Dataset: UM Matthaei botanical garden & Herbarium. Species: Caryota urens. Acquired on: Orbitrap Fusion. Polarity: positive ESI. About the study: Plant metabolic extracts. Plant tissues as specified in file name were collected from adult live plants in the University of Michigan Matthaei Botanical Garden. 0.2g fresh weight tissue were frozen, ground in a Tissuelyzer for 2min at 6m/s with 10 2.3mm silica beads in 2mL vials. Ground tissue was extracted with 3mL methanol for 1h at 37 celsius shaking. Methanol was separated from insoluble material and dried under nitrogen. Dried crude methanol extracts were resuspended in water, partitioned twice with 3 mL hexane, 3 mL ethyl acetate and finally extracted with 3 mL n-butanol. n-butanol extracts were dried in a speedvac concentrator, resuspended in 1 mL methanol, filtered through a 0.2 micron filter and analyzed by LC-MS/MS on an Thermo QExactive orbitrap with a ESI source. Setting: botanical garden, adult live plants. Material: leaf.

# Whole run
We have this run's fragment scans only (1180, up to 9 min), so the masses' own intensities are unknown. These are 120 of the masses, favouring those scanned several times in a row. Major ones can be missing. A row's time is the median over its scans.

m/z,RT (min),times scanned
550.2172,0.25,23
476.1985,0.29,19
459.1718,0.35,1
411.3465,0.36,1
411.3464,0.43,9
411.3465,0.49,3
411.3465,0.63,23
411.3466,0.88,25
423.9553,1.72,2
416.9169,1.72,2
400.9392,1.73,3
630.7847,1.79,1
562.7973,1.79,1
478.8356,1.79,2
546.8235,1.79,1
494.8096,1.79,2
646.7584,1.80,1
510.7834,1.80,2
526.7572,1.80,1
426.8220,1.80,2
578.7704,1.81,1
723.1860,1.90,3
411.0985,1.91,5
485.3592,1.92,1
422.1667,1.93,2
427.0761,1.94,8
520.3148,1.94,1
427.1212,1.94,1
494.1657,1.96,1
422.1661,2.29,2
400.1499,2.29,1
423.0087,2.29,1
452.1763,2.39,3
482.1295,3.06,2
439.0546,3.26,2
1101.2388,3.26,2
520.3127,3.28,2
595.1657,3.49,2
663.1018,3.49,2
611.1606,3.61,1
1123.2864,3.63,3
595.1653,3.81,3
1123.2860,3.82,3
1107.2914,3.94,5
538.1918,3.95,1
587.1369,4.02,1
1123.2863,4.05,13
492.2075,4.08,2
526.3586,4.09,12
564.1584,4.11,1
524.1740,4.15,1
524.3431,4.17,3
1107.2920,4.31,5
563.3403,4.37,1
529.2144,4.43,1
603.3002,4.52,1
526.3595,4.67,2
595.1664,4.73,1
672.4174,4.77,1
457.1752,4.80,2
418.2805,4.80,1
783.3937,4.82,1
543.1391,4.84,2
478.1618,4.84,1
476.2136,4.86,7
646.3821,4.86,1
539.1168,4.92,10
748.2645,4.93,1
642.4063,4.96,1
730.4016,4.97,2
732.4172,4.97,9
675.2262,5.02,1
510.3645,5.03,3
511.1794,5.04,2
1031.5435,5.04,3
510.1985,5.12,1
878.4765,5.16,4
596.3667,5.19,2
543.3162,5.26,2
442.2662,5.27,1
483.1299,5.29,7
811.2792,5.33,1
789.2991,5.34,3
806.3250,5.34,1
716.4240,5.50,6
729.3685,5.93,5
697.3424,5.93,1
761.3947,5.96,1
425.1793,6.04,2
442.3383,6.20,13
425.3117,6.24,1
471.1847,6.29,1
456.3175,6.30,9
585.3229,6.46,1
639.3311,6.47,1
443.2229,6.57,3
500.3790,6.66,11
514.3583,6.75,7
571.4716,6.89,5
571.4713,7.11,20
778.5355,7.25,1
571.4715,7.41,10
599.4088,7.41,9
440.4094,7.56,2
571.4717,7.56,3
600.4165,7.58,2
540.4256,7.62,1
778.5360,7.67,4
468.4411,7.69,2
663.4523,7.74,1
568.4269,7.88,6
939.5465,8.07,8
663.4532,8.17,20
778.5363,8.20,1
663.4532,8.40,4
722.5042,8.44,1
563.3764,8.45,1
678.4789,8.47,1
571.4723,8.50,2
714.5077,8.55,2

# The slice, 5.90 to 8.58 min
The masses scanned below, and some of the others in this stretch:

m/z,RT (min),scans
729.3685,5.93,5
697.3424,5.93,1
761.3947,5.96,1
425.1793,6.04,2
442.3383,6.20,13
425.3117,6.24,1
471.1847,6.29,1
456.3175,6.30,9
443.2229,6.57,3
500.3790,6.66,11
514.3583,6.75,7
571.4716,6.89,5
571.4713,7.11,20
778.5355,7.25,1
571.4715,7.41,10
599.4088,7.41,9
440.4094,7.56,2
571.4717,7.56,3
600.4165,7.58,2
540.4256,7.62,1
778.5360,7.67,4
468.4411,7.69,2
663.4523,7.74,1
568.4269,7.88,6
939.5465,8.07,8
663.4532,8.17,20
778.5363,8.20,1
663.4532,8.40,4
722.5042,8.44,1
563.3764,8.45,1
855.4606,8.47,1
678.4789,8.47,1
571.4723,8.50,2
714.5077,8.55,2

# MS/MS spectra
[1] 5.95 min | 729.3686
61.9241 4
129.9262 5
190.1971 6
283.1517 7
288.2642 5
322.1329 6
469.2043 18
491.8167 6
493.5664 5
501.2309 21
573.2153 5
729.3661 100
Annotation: Level 4: C39H46F2N8O4 | [M+H]+.
Assigned peaks:
- 190.1971 C11H25FN+
- 288.2642 C15H34N3O2+
- 573.2153 C29H27F2N8O3+
- 729.3661 C39H47F2N8O4+ (precursor)

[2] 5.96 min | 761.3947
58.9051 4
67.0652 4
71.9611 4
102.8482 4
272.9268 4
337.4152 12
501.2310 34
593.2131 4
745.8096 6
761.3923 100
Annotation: Best ion formula, uncertain: C41H59O13+. The selected precursor is its M+2 isotope peak.

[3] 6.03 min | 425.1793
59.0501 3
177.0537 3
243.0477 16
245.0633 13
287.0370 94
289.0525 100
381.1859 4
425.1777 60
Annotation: C19H30NaO9+; most likely C19H30O9 as [M+Na]+. No structure assigned.
Assigned peaks:
- 243.0477 C8H12NaO7+
- 245.0633 C8H14NaO7+
- 287.0370 C9H12NaO9+
- 289.0525 C9H14NaO9+
- 425.1777 C19H30NaO9+ (precursor)
Structure candidates for C19H30O9 [M+Na]+, most likely first:
- C=CC(C)(CCC=C(C)C)OC1OC(COC(=O)CC(=O)O)C(O)C(O)C1O, p=49%
- CC(C)=CCCC(C)=CCOC1OC(COC(=O)CC(=O)O)C(O)C(O)C1O, p=18%
- none of these, p=33%

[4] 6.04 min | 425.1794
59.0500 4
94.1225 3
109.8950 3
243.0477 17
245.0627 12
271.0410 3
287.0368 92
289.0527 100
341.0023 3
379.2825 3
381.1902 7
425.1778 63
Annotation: C19H30NaO9+; most likely C19H30O9 as [M+Na]+. No structure assigned.
Assigned peaks:
- 59.0500 C3H7O+
- 243.0477 C8H12NaO7+
- 245.0627 C8H14NaO7+
- 287.0368 C9H12NaO9+
- 289.0527 C9H14NaO9+
- 381.1902 C18H30NaO7+ (CO2 lost)
- 425.1778 C19H30NaO9+ (precursor)
Structure candidates for C19H30O9 [M+Na]+, most likely first:
- C=CC(C)(CCC=C(C)C)OC1OC(COC(=O)CC(=O)O)C(O)C(O)C1O, p=49%
- CC(C)=CCCC(C)=CCOC1OC(COC(=O)CC(=O)O)C(O)C(O)C1O, p=18%
- none of these, p=33%

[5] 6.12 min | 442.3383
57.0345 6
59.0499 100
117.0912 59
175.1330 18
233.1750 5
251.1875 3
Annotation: Likely PPG (7), CC(O)COC(C)COC(C)COC(C)COC(C)COC(C)COC(C)CO (C21H44O8, [M+NH4]+). Likely class: Organooxygen compounds.
Assigned peaks:
- 57.0345 C3H5O+
- 59.0499 C3H7O+
- 117.0912 C6H13O2+
- 175.1330 C9H19O3+
- 233.1750 C12H25O4+
Structure candidates for C21H44O8 [M+NH4]+, most likely first:
- PPG (7), CC(O)COC(C)COC(C)COC(C)COC(C)COC(C)COC(C)CO, p=86%
- CC(O)COCC(C)OCC(C)OCC(C)OCC(C)OCC(C)OCC(C)O, p=3%
- none of these, p=11%

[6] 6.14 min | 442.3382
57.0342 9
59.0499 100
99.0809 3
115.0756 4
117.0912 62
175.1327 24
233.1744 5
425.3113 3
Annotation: Likely PPG (7), CC(O)COC(C)COC(C)COC(C)COC(C)COC(C)COC(C)CO (C21H44O8, [M+NH4]+). Likely class: Organooxygen compounds.
Assigned peaks:
- 57.0342 C3H5O+
- 59.0499 C3H7O+
- 117.0912 C6H13O2+
- 175.1327 C9H19O3+
- 233.1744 C12H25O4+
Structure candidates for C21H44O8 [M+NH4]+, most likely first:
- PPG (7), CC(O)COC(C)COC(C)COC(C)COC(C)COC(C)COC(C)CO, p=86%
- CC(O)COCC(C)OCC(C)OCC(C)OCC(C)OCC(C)OCC(C)O, p=3%
- none of these, p=11%

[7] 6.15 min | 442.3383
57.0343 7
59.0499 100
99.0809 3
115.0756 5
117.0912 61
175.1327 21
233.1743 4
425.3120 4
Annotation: Likely PPG (7), CC(O)COC(C)COC(C)COC(C)COC(C)COC(C)COC(C)CO (C21H44O8, [M+NH4]+). Likely class: Organooxygen compounds.
Assigned peaks:
- 57.0343 C3H5O+
- 59.0499 C3H7O+
- 115.0756 C6H11O2+
- 117.0912 C6H13O2+
- 175.1327 C9H19O3+
- 233.1743 C12H25O4+
- 425.3120 C21H45O8+ (NH3 lost)
Structure candidates for C21H44O8 [M+NH4]+, most likely first:
- PPG (7), CC(O)COC(C)COC(C)COC(C)COC(C)COC(C)COC(C)CO, p=86%
- CC(O)COCC(C)OCC(C)OCC(C)OCC(C)OCC(C)OCC(C)O, p=3%
- none of these, p=11%

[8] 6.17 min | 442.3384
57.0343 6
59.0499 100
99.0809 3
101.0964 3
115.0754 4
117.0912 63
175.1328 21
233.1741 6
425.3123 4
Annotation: Likely PPG (7), CC(O)COC(C)COC(C)COC(C)COC(C)COC(C)COC(C)CO (C21H44O8, [M+NH4]+). Likely class: Organooxygen compounds.
Assigned peaks:
- 57.0343 C3H5O+
- 59.0499 C3H7O+
- 115.0754 C6H11O2+
- 117.0912 C6H13O2+
- 175.1328 C9H19O3+
- 233.1741 C12H25O4+
- 425.3123 C21H45O8+ (NH3 lost)
Structure candidates for C21H44O8 [M+NH4]+, most likely first:
- PPG (7), CC(O)COC(C)COC(C)COC(C)COC(C)COC(C)COC(C)CO, p=86%
- CC(O)COCC(C)OCC(C)OCC(C)OCC(C)OCC(C)OCC(C)O, p=3%
- none of these, p=11%

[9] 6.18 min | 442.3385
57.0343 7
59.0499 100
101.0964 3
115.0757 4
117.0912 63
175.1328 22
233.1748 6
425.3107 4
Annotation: Likely PPG (7), CC(O)COC(C)COC(C)COC(C)COC(C)COC(C)COC(C)CO (C21H44O8, [M+NH4]+). Likely class: Organooxygen compounds.
Assigned peaks:
- 57.0343 C3H5O+
- 59.0499 C3H7O+
- 115.0757 C6H11O2+
- 117.0912 C6H13O2+
- 175.1328 C9H19O3+
- 233.1748 C12H25O4+
- 425.3107 C21H45O8+ (NH3 lost)
Structure candidates for C21H44O8 [M+NH4]+, most likely first:
- PPG (7), CC(O)COC(C)COC(C)COC(C)COC(C)COC(C)COC(C)CO, p=86%
- CC(O)COCC(C)OCC(C)OCC(C)OCC(C)OCC(C)OCC(C)O, p=3%
- none of these, p=11%

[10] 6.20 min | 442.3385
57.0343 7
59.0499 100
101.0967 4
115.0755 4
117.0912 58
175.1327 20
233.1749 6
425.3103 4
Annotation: Likely PPG (7), CC(O)COC(C)COC(C)COC(C)COC(C)COC(C)COC(C)CO (C21H44O8, [M+NH4]+). Likely class: Organooxygen compounds.
Assigned peaks:
- 57.0343 C3H5O+
- 59.0499 C3H7O+
- 101.0967 C6H13O+
- 115.0755 C6H11O2+
- 117.0912 C6H13O2+
- 175.1327 C9H19O3+
- 233.1749 C12H25O4+
- 425.3103 C21H45O8+ (NH3 lost)
Structure candidates for C21H44O8 [M+NH4]+, most likely first:
- PPG (7), CC(O)COC(C)COC(C)COC(C)COC(C)COC(C)COC(C)CO, p=86%
- CC(O)COCC(C)OCC(C)OCC(C)OCC(C)OCC(C)OCC(C)O, p=3%
- none of these, p=11%

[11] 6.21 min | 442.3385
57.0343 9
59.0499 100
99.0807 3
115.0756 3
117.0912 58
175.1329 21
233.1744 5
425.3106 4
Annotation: Likely PPG (7), CC(O)COC(C)COC(C)COC(C)COC(C)COC(C)COC(C)CO (C21H44O8, [M+NH4]+). Likely class: Organooxygen compounds.
Assigned peaks:
- 57.0343 C3H5O+
- 59.0499 C3H7O+
- 117.0912 C6H13O2+
- 175.1329 C9H19O3+
- 233.1744 C12H25O4+
Structure candidates for C21H44O8 [M+NH4]+, most likely first:
- PPG (7), CC(O)COC(C)COC(C)COC(C)COC(C)COC(C)COC(C)CO, p=86%
- CC(O)COCC(C)OCC(C)OCC(C)OCC(C)OCC(C)OCC(C)O, p=3%
- none of these, p=11%

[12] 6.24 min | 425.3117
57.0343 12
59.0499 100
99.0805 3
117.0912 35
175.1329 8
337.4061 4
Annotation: Comes out with scan 5, and together they fit one molecule, C21H44O8, as [M+NH4]+ there and [M+H]+ here. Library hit: PPG (7); C21H44O8; [M+H]+; CC(O)COC(C)COC(C)COC(C)COC(C)COC(C)COC(C)CO. A positional isomer or stereoisomer could give the same spectrum.
Assigned peaks:
- 57.0343 C3H5O+
- 59.0499 C3H7O+
- 99.0805 C6H11O+
- 117.0912 C6H13O2+
- 175.1329 C9H19O3+

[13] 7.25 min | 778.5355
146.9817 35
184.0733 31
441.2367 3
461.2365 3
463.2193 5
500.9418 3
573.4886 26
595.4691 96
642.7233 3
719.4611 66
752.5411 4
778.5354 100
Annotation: Best ion formula, uncertain: C42H78NNaO8P+. Likely class: Glycerophospholipids.
Assigned peaks:
- 146.9817 C2H5NaO4P+
- 719.4611 C39H69NaO8P+ (C3H9N lost)
- 778.5354 C42H78NNaO8P+ (precursor)

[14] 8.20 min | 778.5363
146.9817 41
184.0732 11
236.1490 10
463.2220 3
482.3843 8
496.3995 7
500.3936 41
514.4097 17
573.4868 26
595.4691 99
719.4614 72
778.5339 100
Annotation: C42H78NNaO8P+; most likely C42H78NO8P as [M+Na]+. No structure assigned. Likely class: Glycerophospholipids.
Assigned peaks:
- 146.9817 C2H5NaO4P+
- 236.1490 C10H22NO5+
- 719.4614 C39H69NaO8P+ (C3H9N lost)
- 778.5339 C42H78NNaO8P+ (precursor)

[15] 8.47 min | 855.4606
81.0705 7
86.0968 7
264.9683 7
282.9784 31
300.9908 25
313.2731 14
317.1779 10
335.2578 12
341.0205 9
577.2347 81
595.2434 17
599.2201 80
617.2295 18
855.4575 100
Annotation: Small ions: 86.0968 C5H12N+, 81.0705 C6H9+.

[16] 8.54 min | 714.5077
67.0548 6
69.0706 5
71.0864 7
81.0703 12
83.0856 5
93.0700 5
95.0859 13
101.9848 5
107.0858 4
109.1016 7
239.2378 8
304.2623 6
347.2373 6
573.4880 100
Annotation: Lipid: PE 34:3 (C39H72NO8P, [M+H]+).
Assigned peaks:
- 67.0548 C5H7+
- 69.0706 C5H9+
- 71.0864 C5H11+
- 81.0703 C6H9+
- 83.0856 C6H11+
- 93.0700 C7H9+
- 95.0859 C7H11+
- 107.0858 C8H11+
- 109.1016 C8H13+
- 239.2378 C16H31O+
- 304.2623 C20H34NO+
- 347.2373 C25H31O+
- 573.4880 C37H65O4+

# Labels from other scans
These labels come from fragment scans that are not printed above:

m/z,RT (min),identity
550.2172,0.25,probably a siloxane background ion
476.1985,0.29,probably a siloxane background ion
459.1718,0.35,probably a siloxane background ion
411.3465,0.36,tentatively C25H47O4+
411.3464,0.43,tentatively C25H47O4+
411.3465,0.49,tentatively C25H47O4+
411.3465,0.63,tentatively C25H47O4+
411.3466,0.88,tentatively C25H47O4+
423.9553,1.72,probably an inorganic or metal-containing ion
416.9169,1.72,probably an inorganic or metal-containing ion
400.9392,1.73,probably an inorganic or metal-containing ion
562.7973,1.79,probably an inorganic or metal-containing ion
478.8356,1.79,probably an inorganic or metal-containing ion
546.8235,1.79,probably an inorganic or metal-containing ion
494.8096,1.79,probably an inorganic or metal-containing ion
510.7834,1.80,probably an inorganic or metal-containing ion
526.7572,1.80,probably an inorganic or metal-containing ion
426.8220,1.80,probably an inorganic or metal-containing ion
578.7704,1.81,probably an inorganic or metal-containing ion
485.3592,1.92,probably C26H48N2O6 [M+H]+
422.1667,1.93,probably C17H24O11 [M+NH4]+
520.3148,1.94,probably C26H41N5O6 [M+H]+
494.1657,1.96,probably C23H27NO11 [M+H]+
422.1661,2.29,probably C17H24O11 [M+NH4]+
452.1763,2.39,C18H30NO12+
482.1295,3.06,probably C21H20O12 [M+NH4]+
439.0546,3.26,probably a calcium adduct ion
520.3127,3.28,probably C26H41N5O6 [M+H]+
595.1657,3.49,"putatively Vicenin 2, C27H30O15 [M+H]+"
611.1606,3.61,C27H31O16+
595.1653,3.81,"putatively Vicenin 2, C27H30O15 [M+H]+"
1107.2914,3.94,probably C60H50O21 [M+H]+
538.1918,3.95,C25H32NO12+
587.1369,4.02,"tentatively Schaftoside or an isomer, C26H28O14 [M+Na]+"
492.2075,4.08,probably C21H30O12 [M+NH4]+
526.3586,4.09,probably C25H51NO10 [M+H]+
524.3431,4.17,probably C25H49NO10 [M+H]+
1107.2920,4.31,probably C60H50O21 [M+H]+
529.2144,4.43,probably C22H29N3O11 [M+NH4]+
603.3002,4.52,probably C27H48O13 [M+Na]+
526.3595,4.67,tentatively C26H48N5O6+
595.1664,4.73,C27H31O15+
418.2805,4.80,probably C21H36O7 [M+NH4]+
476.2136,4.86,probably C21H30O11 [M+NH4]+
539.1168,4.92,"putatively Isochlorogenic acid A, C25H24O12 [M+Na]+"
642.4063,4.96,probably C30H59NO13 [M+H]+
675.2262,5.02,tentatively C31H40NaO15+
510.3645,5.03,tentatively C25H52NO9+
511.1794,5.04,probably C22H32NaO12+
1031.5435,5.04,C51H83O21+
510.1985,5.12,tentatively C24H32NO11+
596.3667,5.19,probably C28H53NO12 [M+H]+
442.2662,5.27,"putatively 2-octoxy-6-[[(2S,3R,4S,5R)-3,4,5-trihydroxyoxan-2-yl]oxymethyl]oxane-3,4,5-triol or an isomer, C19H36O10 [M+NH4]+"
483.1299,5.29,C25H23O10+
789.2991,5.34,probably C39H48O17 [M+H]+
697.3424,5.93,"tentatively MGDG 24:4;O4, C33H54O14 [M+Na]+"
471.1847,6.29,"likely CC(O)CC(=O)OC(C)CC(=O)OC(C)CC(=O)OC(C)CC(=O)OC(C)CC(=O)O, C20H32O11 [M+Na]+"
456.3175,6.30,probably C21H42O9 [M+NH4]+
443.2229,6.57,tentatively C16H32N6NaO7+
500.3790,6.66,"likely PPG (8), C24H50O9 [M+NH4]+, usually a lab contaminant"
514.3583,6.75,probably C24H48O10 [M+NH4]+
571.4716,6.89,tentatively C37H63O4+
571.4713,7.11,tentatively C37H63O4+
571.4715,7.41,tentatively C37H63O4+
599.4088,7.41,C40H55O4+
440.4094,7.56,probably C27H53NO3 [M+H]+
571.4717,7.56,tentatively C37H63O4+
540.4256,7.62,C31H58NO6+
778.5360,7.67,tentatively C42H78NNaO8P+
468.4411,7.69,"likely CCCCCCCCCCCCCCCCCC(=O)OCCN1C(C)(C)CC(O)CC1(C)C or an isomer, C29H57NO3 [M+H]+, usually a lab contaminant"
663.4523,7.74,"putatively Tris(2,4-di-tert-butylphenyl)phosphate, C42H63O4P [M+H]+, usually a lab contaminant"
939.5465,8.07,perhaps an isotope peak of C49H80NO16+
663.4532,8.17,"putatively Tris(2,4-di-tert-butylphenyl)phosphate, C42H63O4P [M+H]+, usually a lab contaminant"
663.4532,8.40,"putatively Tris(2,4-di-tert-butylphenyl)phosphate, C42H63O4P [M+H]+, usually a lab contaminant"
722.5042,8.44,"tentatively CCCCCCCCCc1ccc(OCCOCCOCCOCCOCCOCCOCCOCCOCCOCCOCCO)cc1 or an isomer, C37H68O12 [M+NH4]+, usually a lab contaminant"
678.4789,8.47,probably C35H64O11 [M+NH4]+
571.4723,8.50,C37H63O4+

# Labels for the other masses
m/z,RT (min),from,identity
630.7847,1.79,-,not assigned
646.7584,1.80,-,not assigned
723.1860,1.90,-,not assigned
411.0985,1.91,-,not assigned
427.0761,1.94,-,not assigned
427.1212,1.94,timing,probably [M+Na]+ of the molecule that gives 422.1667 (C17H24O11)
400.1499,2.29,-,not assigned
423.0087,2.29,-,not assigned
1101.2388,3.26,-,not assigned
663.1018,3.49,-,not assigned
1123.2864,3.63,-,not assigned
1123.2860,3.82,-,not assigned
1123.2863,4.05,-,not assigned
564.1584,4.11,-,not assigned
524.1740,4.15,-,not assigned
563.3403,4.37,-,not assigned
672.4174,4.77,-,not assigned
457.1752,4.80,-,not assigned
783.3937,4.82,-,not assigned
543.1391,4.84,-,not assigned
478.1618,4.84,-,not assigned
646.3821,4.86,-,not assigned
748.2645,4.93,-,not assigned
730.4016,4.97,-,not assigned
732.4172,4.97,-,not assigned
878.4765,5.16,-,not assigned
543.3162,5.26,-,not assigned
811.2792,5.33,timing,probably [M+Na]+ of the molecule that gives 789.2991 (C39H48O17)
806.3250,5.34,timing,probably [M+NH4]+ of the molecule that gives 789.2991 (C39H48O17)
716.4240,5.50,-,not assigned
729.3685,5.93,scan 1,probably C39H46F2N8O4 [M+H]+
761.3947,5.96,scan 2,perhaps an isotope peak of C41H59O13+
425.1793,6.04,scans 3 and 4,probably C19H30O9 [M+Na]+
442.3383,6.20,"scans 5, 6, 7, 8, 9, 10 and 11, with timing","probably [M+NH4]+ of the molecule that gives 425.3117 (putatively PPG (7)), usually a lab contaminant"
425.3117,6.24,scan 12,"putatively PPG (7), C21H44O8 [M+H]+, usually a lab contaminant"
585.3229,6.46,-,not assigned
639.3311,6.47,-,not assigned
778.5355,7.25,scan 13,tentatively C42H78NNaO8P+
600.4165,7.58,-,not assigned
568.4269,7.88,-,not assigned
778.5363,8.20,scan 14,probably C42H78NO8P [M+Na]+
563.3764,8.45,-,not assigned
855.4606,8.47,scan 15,not assigned
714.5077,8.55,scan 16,"PE 34:3, C39H72NO8P [M+H]+"

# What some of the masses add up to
- At 1.93 min, 2 masses probably come from one molecule, C17H24O11: 422.1667 [M+NH4]+ and 427.1212 [M+Na]+.
- At 5.34 min, 3 masses probably come from one molecule, C39H48O17: 789.2991 [M+H]+, 811.2792 [M+Na]+ and 806.3250 [M+NH4]+.
- At 6.24 min, 2 masses probably come from one molecule, putatively PPG (7) (C21H44O8), usually a lab contaminant: 425.3117 [M+H]+ and 442.3383 [M+NH4]+.